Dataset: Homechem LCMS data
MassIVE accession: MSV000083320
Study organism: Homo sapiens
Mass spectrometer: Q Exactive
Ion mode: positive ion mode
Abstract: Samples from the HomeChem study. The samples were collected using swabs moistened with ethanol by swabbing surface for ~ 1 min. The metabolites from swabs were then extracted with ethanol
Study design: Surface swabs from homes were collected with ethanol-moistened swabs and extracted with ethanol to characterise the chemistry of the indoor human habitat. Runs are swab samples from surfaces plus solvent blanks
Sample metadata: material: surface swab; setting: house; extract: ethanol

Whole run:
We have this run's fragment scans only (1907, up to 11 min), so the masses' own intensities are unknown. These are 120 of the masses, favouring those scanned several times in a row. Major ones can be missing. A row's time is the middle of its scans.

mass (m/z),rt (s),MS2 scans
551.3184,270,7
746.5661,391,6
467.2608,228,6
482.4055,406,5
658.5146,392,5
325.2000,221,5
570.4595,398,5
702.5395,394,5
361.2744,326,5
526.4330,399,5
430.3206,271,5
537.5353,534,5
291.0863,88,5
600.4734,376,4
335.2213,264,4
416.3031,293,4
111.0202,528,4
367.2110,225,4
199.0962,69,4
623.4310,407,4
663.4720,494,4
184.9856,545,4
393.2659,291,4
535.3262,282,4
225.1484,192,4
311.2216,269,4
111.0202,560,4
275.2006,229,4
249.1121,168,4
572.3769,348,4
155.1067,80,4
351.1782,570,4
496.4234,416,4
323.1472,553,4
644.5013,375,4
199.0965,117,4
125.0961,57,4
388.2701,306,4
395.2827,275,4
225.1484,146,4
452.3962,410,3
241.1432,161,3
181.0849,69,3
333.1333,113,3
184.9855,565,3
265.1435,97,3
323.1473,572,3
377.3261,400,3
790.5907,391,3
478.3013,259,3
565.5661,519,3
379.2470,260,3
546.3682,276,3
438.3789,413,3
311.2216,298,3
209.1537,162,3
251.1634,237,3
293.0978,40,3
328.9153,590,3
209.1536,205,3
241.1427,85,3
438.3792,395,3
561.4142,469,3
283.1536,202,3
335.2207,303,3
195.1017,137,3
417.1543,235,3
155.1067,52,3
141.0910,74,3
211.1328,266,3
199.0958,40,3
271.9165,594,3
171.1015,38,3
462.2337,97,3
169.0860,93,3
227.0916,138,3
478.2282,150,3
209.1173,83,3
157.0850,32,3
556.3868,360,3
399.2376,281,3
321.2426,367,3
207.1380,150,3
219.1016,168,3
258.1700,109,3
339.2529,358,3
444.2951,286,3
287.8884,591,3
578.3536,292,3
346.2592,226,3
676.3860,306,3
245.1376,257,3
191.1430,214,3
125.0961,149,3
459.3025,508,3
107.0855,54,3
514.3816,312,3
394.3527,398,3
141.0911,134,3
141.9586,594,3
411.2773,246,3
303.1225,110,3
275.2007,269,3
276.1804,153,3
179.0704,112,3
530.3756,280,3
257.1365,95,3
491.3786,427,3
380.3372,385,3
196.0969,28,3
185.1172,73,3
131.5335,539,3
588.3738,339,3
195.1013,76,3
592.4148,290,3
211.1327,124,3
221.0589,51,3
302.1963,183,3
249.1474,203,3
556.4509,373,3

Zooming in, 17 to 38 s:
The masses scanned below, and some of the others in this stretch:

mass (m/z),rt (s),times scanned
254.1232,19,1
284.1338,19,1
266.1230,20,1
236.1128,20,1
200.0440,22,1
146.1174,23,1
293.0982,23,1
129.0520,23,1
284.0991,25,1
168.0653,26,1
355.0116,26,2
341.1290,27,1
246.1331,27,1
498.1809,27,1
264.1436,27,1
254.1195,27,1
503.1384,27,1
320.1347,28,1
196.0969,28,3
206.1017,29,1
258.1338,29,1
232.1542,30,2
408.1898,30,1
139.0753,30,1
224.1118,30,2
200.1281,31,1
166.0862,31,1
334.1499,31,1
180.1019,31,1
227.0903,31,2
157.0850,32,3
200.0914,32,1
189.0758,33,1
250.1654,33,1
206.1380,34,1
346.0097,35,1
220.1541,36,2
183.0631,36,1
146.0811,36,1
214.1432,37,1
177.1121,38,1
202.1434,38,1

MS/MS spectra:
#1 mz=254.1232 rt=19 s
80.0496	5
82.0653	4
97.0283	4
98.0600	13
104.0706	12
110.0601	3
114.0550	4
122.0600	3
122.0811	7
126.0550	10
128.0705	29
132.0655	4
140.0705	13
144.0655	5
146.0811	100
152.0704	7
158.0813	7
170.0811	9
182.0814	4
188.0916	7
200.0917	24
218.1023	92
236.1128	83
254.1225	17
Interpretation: [M+H]+ of C9H19NO7; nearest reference O=CC(NCC(O)CO)C(O)C(O)C(O)CO, or a close isomer. Alternative with the same formula: CC(NC(C=O)C(O)C(O)C(O)CO)C(O)O.
Peak assignments:
- 254.1225: C9H20NO7+ (precursor)
- 236.1128: C9H18NO6+
- 218.1023: C9H16NO5+
- 200.0917: C9H14NO4+
- 188.0916: C8H14NO4+
- 182.0814: C9H12NO3+
- 170.0811: C8H12NO3+
- 158.0813: C7H12NO3+
- 152.0704: C8H10NO2+
- 146.0811: C6H12NO3+
- 140.0705: C7H10NO2+
- 132.0655: C5H10NO3+
- 128.0705: C6H10NO2+
- 126.0550: C6H8NO2+
- 114.0550: C5H8NO2+
- 110.0601: C6H8NO+
- 104.0706: C4H10NO2+
- 98.0600: C5H8NO+
- 97.0283: C5H5O2+

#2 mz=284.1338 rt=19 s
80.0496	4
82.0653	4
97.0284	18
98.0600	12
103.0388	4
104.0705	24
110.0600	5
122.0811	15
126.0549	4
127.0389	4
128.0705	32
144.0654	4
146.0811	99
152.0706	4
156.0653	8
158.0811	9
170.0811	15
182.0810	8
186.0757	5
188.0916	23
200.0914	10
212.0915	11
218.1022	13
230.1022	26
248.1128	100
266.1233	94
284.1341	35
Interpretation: C10H21NO8, [M+H]+: O=CC(NCC(O)C(O)CO)C(O)C(O)C(O)CO or an isomer (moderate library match).
Peak assignments:
- 284.1341: C10H22NO8+ (precursor)
- 266.1233: C10H20NO7+
- 248.1128: C10H18NO6+
- 230.1022: C10H16NO5+
- 218.1022: C9H16NO5+
- 212.0915: C10H14NO4+
- 200.0914: C9H14NO4+
- 188.0916: C8H14NO4+
- 186.0757: C8H12NO4+
- 182.0810: C9H12NO3+
- 170.0811: C8H12NO3+
- 158.0811: C7H12NO3+
- 156.0653: C7H10NO3+
- 146.0811: C6H12NO3+
- 144.0654: C6H10NO3+
- 128.0705: C6H10NO2+
- 127.0389: C6H7O3+
- 126.0549: C6H8NO2+
- 122.0811: C4H12NO3+
- 110.0600: C6H8NO+
- 104.0705: C4H10NO2+
- 103.0388: C4H7O3+
- 98.0600: C5H8NO+
- 97.0284: C5H5O2+

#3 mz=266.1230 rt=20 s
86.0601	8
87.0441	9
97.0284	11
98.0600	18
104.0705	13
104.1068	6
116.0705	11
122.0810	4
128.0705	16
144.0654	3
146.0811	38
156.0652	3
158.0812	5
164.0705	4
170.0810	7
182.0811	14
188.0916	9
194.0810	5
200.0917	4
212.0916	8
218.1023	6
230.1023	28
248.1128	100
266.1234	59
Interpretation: Appears at about the same time as scan 2, and together they fit one molecule, C10H21NO8, as [M+H]+ there and [M+H-H2O]+ here. The ion is then C10H20NO7+.
Peak assignments:
- 266.1234: C10H20NO7+ (precursor)
- 248.1128: C10H18NO6+
- 230.1023: C10H16NO5+
- 218.1023: C9H16NO5+
- 212.0916: C10H14NO4+
- 200.0917: C9H14NO4+
- 194.0810: C10H12NO3+
- 188.0916: C8H14NO4+
- 182.0811: C9H12NO3+
- 170.0810: C8H12NO3+
- 164.0705: C9H10NO2+
- 158.0812: C7H12NO3+
- 156.0652: C7H10NO3+
- 146.0811: C6H12NO3+
- 144.0654: C6H10NO3+
- 128.0705: C6H10NO2+
- 122.0810: C4H12NO3+
- 116.0705: C5H10NO2+
- 104.0705: C4H10NO2+
- 98.0600: C5H8NO+
- 97.0284: C5H5O2+
- 87.0441: C4H7O2+
- 86.0601: C4H8NO+

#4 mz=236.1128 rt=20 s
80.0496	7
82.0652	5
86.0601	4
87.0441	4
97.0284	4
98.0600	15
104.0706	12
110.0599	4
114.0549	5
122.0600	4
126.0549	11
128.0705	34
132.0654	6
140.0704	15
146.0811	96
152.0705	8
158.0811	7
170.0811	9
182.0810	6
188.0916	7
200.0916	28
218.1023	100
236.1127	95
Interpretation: Appears at about the same time as scan 1, and the two masses fit one molecule, C9H19NO7, as [M+H]+ there and [M+H-H2O]+ here. So this ion is probably C9H18NO6+.
Peak assignments:
- 236.1127: C9H18NO6+ (precursor)
- 218.1023: C9H16NO5+
- 200.0916: C9H14NO4+
- 188.0916: C8H14NO4+
- 182.0810: C9H12NO3+
- 170.0811: C8H12NO3+
- 158.0811: C7H12NO3+
- 152.0705: C8H10NO2+
- 146.0811: C6H12NO3+
- 140.0704: C7H10NO2+
- 132.0654: C5H10NO3+
- 128.0705: C6H10NO2+
- 122.0600: C7H8NO+
- 114.0549: C5H8NO2+
- 110.0599: C6H8NO+
- 104.0706: C4H10NO2+
- 98.0600: C5H8NO+
- 97.0284: C5H5O2+
- 86.0601: C4H8NO+
- 80.0496: C5H6N+

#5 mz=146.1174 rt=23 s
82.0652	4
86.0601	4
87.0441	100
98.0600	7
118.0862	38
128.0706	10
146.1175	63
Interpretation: The ion is C7H16NO2+. Likely class: Carboxylic acids and derivatives.
Peak assignments:
- 146.1175: C7H16NO2+ (precursor)
- 118.0862: C5H12NO2+
- 98.0600: C5H8NO+
- 87.0441: C4H7O2+

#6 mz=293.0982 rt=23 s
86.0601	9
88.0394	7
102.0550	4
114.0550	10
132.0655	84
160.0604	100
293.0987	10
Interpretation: Level 2: EDTA | C10H16N2O8 | [M+H]+ | O=C(O)CN(CCN(CC(=O)O)CC(=O)O)CC(=O)O.
Peak assignments:
- 293.0987: C10H17N2O8+ (precursor)
- 160.0604: C6H10NO4+ (*CCN(CC(=O)O)CC(=O)O)
- 132.0655: C5H10NO3+
- 114.0550: C5H8NO2+
- 102.0550: C4H8NO2+
- 88.0394: C3H6NO2+
- 86.0601: C4H8NO+

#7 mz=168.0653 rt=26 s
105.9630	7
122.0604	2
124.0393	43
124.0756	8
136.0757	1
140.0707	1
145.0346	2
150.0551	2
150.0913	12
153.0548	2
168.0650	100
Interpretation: The ion is C8H10NO3+. May be an in-source fragment.
Peak assignments:
- 168.0650: C8H10NO3+ (precursor)
- 150.0551: C8H8NO2+
- 124.0756: C7H10NO+
- 124.0393: C6H6NO2+

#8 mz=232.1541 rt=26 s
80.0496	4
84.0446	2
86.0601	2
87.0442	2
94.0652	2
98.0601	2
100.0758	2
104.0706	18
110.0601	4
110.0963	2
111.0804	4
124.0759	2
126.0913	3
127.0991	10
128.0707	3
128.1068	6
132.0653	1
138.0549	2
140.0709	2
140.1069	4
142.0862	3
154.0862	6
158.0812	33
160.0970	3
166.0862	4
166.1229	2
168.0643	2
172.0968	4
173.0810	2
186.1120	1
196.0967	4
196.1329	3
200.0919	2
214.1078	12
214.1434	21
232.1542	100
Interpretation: The ion is C11H22NO4+.
Peak assignments:
- 232.1542: C11H22NO4+ (precursor)
- 214.1434: C11H20NO3+
- 196.1329: C11H18NO2+
- 186.1120: C9H16NO3+
- 173.0810: C8H13O4+
- 172.0968: C8H14NO3+
- 166.1229: C10H16NO+
- 166.0862: C9H12NO2+
- 160.0970: C7H14NO3+
- 158.0812: C7H12NO3+
- 154.0862: C8H12NO2+
- 142.0862: C7H12NO2+
- 140.1069: C8H14NO+
- 132.0653: C5H10NO3+
- 128.1068: C7H14NO+
- 128.0707: C6H10NO2+
- 126.0913: C7H12NO+
- 124.0759: C7H10NO+
- 111.0804: C7H11O+
- 110.0963: C7H12N+
- 110.0601: C6H8NO+
- 104.0706: C4H10NO2+
- 100.0758: C5H10NO+
- 98.0601: C5H8NO+
- 94.0652: C6H8N+
- 87.0442: C4H7O2+
- 86.0601: C4H8NO+
- 84.0446: C4H6NO+
- 80.0496: C5H6N+

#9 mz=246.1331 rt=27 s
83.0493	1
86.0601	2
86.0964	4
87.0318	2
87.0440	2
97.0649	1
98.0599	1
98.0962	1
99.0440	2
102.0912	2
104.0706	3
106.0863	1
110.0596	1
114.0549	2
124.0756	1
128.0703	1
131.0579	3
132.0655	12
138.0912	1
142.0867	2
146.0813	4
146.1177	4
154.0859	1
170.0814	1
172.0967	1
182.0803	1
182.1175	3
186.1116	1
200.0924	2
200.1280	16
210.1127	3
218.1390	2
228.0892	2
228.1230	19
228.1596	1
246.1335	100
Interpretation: The ion is C11H20NO5+. Likely class: Carboxylic acids and derivatives.
Peak assignments:
- 246.1335: C11H20NO5+ (precursor)
- 228.1230: C11H18NO4+
- 218.1390: C10H20NO4+
- 210.1127: C11H16NO3+
- 200.1280: C10H18NO3+
- 200.0924: C9H14NO4+
- 186.1116: C9H16NO3+
- 182.1175: C10H16NO2+
- 182.0803: C9H12NO3+
- 172.0967: C8H14NO3+
- 170.0814: C8H12NO3+
- 154.0859: C8H12NO2+
- 146.1177: C7H16NO2+
- 146.0813: C6H12NO3+
- 142.0867: C7H12NO2+
- 138.0912: C8H12NO+
- 132.0655: C5H10NO3+
- 128.0703: C6H10NO2+
- 124.0756: C7H10NO+
- 114.0549: C5H8NO2+
- 110.0596: C6H8NO+
- 106.0863: C4H12NO2+
- 104.0706: C4H10NO2+
- 102.0912: C5H12NO+
- 99.0440: C5H7O2+
- 98.0962: C6H12N+
- 98.0599: C5H8NO+
- 97.0649: C6H9O+
- 87.0440: C4H7O2+
- 86.0964: C5H12N+
- 86.0601: C4H8NO+
- 83.0493: C5H7O+

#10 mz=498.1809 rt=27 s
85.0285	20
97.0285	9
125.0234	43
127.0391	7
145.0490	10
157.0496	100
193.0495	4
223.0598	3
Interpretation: Likely formula C19H28O14 ([M+NH4]+, ion C19H32NO14+).
Peak assignments:
- 157.0496: C7H9O4+
- 145.0490: C6H9O4+
- 127.0391: C6H7O3+
- 125.0234: C6H5O3+
- 97.0285: C5H5O2+
- 85.0285: C4H5O2+
Possible structures for C19H28O14 [M+NH4]+ (probability):
- COc1cc(OC2OC(COC3OC(CO)C(O)C(O)C3O)C(O)C(O)C2O)cc(O)c1O (in silico): 9%
- COc1c(O)cc(OC2OC(COC3OC(CO)C(O)C(O)C3O)C(O)C(O)C2O)cc1O (in silico): 4%
- something else: 87%

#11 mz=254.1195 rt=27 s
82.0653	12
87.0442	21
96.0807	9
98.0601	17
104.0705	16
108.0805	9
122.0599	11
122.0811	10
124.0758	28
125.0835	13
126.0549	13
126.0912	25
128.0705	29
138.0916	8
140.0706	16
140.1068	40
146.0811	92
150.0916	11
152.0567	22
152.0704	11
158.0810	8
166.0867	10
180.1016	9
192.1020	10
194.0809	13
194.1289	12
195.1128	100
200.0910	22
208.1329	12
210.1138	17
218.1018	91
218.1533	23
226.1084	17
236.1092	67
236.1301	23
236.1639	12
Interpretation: Mass differences fit H2O to 236.1092. By mass alone: 166.0867 C9H12NO2+, 152.0704 C8H10NO2+, 150.0916 C9H12NO+, 140.1068 C8H14NO+, 140.0706 C7H10NO2+, 138.0916 C8H12NO+, 128.0705 C6H10NO2+, 126.0912 C7H12NO+, 126.0549 C6H8NO2+, 124.0758 C7H10NO+, 122.0599 C7H8NO+, 108.0805 C7H10N+, 104.0705 C4H10NO2+, 98.0601 C5H8NO+, 96.0807 C6H10N+, 87.0442 C4H7O2+, 82.0653 C5H8N+.

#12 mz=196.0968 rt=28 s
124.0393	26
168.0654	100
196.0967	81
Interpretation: Likely formula C10H14NO3 ([M]+, ion C10H14NO3+).
Peak assignments:
- 196.0967: C10H14NO3+ (precursor)
- 168.0654: C8H10NO3+
- 124.0393: C6H6NO2+
Possible structures for C10H14NO3 [M]+ (probability):
- CCOC(=O)c1ccc[n+](CCO)c1 (in silico): 17%
- CCOC(=O)c1cc[n+](CCO)cc1 (in silico): 4%
- something else: 79%

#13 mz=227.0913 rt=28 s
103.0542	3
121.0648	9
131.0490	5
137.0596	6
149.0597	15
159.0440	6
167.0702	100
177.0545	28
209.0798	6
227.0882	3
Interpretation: Likely formula C11H14O5 ([M+H]+, ion C11H15O5+).
Peak assignments:
- 177.0545: C10H9O3+
- 167.0702: C9H11O3+
- 159.0440: C10H7O2+
- 149.0597: C9H9O2+
- 137.0596: C8H9O2+
- 131.0490: C9H7O+
- 121.0648: C8H9O+

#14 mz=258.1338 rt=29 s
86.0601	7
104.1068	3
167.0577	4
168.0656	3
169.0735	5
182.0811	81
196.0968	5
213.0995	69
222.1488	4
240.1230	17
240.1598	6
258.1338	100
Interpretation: Likely formula C12H19NO5 ([M+H]+, ion C12H20NO5+).
Peak assignments:
- 258.1338: C12H20NO5+ (precursor)
- 240.1230: C12H18NO4+
- 213.0995: C10H15NO4+•
- 196.0968: C10H14NO3+
- 182.0811: C9H12NO3+
- 86.0601: C4H8NO+

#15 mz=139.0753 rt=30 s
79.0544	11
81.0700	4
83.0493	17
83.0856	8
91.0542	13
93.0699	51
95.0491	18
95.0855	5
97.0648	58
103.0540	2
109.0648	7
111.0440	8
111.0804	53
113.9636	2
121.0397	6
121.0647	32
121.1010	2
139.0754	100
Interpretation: The ion is C8H11O2+.
Peak assignments:
- 139.0754: C8H11O2+ (precursor)
- 121.0647: C8H9O+
- 111.0804: C7H11O+
- 111.0440: C6H7O2+
- 109.0648: C7H9O+
- 97.0648: C6H9O+
- 95.0855: C7H11+
- 95.0491: C6H7O+
- 93.0699: C7H9+
- 91.0542: C7H7+
- 83.0856: C6H11+
- 83.0493: C5H7O+
- 81.0700: C6H9+
- 79.0544: C6H7+

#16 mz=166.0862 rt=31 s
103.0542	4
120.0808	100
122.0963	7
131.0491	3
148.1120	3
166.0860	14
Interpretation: Phenylalanine, C9H11NO2, [M+H]+, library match (level 2). SMILES NC(Cc1ccccc1)C(=O)O. Compound class: Organic acids and derivatives > Carboxylic acids and derivatives.
Peak assignments:
- 166.0860: C9H12NO2+ (precursor)
- 131.0491: C9H7O+
- 120.0808: C8H10N+
- 103.0542: C8H7+

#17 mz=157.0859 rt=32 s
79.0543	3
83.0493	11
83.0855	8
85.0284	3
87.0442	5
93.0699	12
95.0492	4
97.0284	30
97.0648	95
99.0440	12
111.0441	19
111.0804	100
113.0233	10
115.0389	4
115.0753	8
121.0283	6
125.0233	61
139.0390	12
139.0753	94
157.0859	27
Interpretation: The ion is C8H13O3+.
Peak assignments:
- 157.0859: C8H13O3+ (precursor)
- 139.0753: C8H11O2+
- 115.0753: C6H11O2+
- 113.0233: C5H5O3+
- 111.0804: C7H11O+
- 111.0441: C6H7O2+
- 99.0440: C5H7O2+
- 97.0648: C6H9O+
- 97.0284: C5H5O2+
- 95.0492: C6H7O+
- 93.0699: C7H9+
- 87.0442: C4H7O2+
- 83.0855: C6H11+
- 83.0493: C5H7O+

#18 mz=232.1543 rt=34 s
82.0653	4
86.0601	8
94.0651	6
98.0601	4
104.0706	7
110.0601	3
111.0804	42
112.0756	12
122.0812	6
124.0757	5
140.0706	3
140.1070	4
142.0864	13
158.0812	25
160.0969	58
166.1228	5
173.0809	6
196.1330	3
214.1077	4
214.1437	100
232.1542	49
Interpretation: The ion is C11H22NO4+.
Peak assignments:
- 232.1542: C11H22NO4+ (precursor)
- 214.1437: C11H20NO3+
- 173.0809: C8H13O4+
- 166.1228: C10H16NO+
- 160.0969: C7H14NO3+
- 158.0812: C7H12NO3+
- 142.0864: C7H12NO2+
- 140.1070: C8H14NO+
- 124.0757: C7H10NO+
- 122.0812: C4H12NO3+
- 112.0756: C6H10NO+
- 111.0804: C7H11O+
- 104.0706: C4H10NO2+
- 94.0651: C6H8N+
- 86.0601: C4H8NO+

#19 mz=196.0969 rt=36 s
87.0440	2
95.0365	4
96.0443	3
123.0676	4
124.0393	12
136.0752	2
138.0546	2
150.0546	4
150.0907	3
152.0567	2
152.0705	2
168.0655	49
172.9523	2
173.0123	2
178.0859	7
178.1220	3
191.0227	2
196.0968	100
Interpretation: The ion is C10H14NO3+.
Peak assignments:
- 196.0968: C10H14NO3+ (precursor)
- 178.0859: C10H12NO2+
- 168.0655: C8H10NO3+
- 152.0705: C8H10NO2+
- 150.0907: C9H12NO+
- 150.0546: C8H8NO2+
- 124.0393: C6H6NO2+
- 96.0443: C5H6NO+

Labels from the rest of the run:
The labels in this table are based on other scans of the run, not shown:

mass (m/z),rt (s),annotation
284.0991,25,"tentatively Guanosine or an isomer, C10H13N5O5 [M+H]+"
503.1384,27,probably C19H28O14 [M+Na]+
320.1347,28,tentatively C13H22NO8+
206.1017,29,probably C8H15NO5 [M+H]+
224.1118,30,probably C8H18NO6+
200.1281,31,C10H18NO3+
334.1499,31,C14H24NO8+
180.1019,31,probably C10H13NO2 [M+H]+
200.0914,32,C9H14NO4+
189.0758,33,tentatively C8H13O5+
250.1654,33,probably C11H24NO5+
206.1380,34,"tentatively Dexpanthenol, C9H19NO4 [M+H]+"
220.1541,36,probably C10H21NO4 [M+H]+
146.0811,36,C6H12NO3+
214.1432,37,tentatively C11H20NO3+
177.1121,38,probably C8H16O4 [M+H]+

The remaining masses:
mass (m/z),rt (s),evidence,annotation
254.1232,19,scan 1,"tentatively O=CC(NCC(O)CO)C(O)C(O)C(O)CO or an isomer, C9H19NO7 [M+H]+"
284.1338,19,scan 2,"tentatively O=CC(NCC(O)C(O)CO)C(O)C(O)C(O)CO or an isomer, C10H21NO8 [M+H]+"
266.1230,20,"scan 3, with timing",probably [M+H-H2O]+ of the molecule that gives 284.1338 (tentatively O=CC(NCC(O)C(O)CO)C(O)C(O)C(O)CO or an isomer)
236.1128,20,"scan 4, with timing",probably [M+H-H2O]+ of the molecule that gives 254.1232 (tentatively O=CC(NCC(O)CO)C(O)C(O)C(O)CO or an isomer)
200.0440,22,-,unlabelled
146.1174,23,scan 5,C7H16NO2+
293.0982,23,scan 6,"putatively EDTA, C10H16N2O8 [M+H]+, usually a lab contaminant"
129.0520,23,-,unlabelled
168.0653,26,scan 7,C8H10NO3+
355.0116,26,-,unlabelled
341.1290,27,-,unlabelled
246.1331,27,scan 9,C11H20NO5+
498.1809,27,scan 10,probably C19H28O14 [M+NH4]+
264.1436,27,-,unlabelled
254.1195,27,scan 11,unlabelled
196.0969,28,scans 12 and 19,probably C10H14NO3 [M]+
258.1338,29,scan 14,probably C12H19NO5 [M+H]+
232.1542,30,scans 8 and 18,C11H22NO4+
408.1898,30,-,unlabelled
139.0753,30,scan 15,C8H11O2+
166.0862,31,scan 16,"putatively Phenylalanine, C9H11NO2 [M+H]+"
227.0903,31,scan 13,probably C11H14O5 [M+H]+
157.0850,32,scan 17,C8H13O3+
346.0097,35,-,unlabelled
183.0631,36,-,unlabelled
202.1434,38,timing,probably [M+H-H2O]+ of the molecule that gives 220.1541 (C10H21NO4)

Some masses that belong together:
- At 19 s, 2 masses probably come from one molecule, tentatively O=CC(NCC(O)CO)C(O)C(O)C(O)CO or an isomer (C9H19NO7): 254.1232 [M+H]+ and 236.1128 [M+H-H2O]+.
- At 19 s, 2 masses probably come from one molecule, tentatively O=CC(NCC(O)C(O)CO)C(O)C(O)C(O)CO or an isomer (C10H21NO8): 284.1338 [M+H]+ and 266.1230 [M+H-H2O]+.
- At 36 s, 2 masses probably come from one molecule, C10H21NO4: 220.1541 [M+H]+ and 202.1434 [M+H-H2O]+.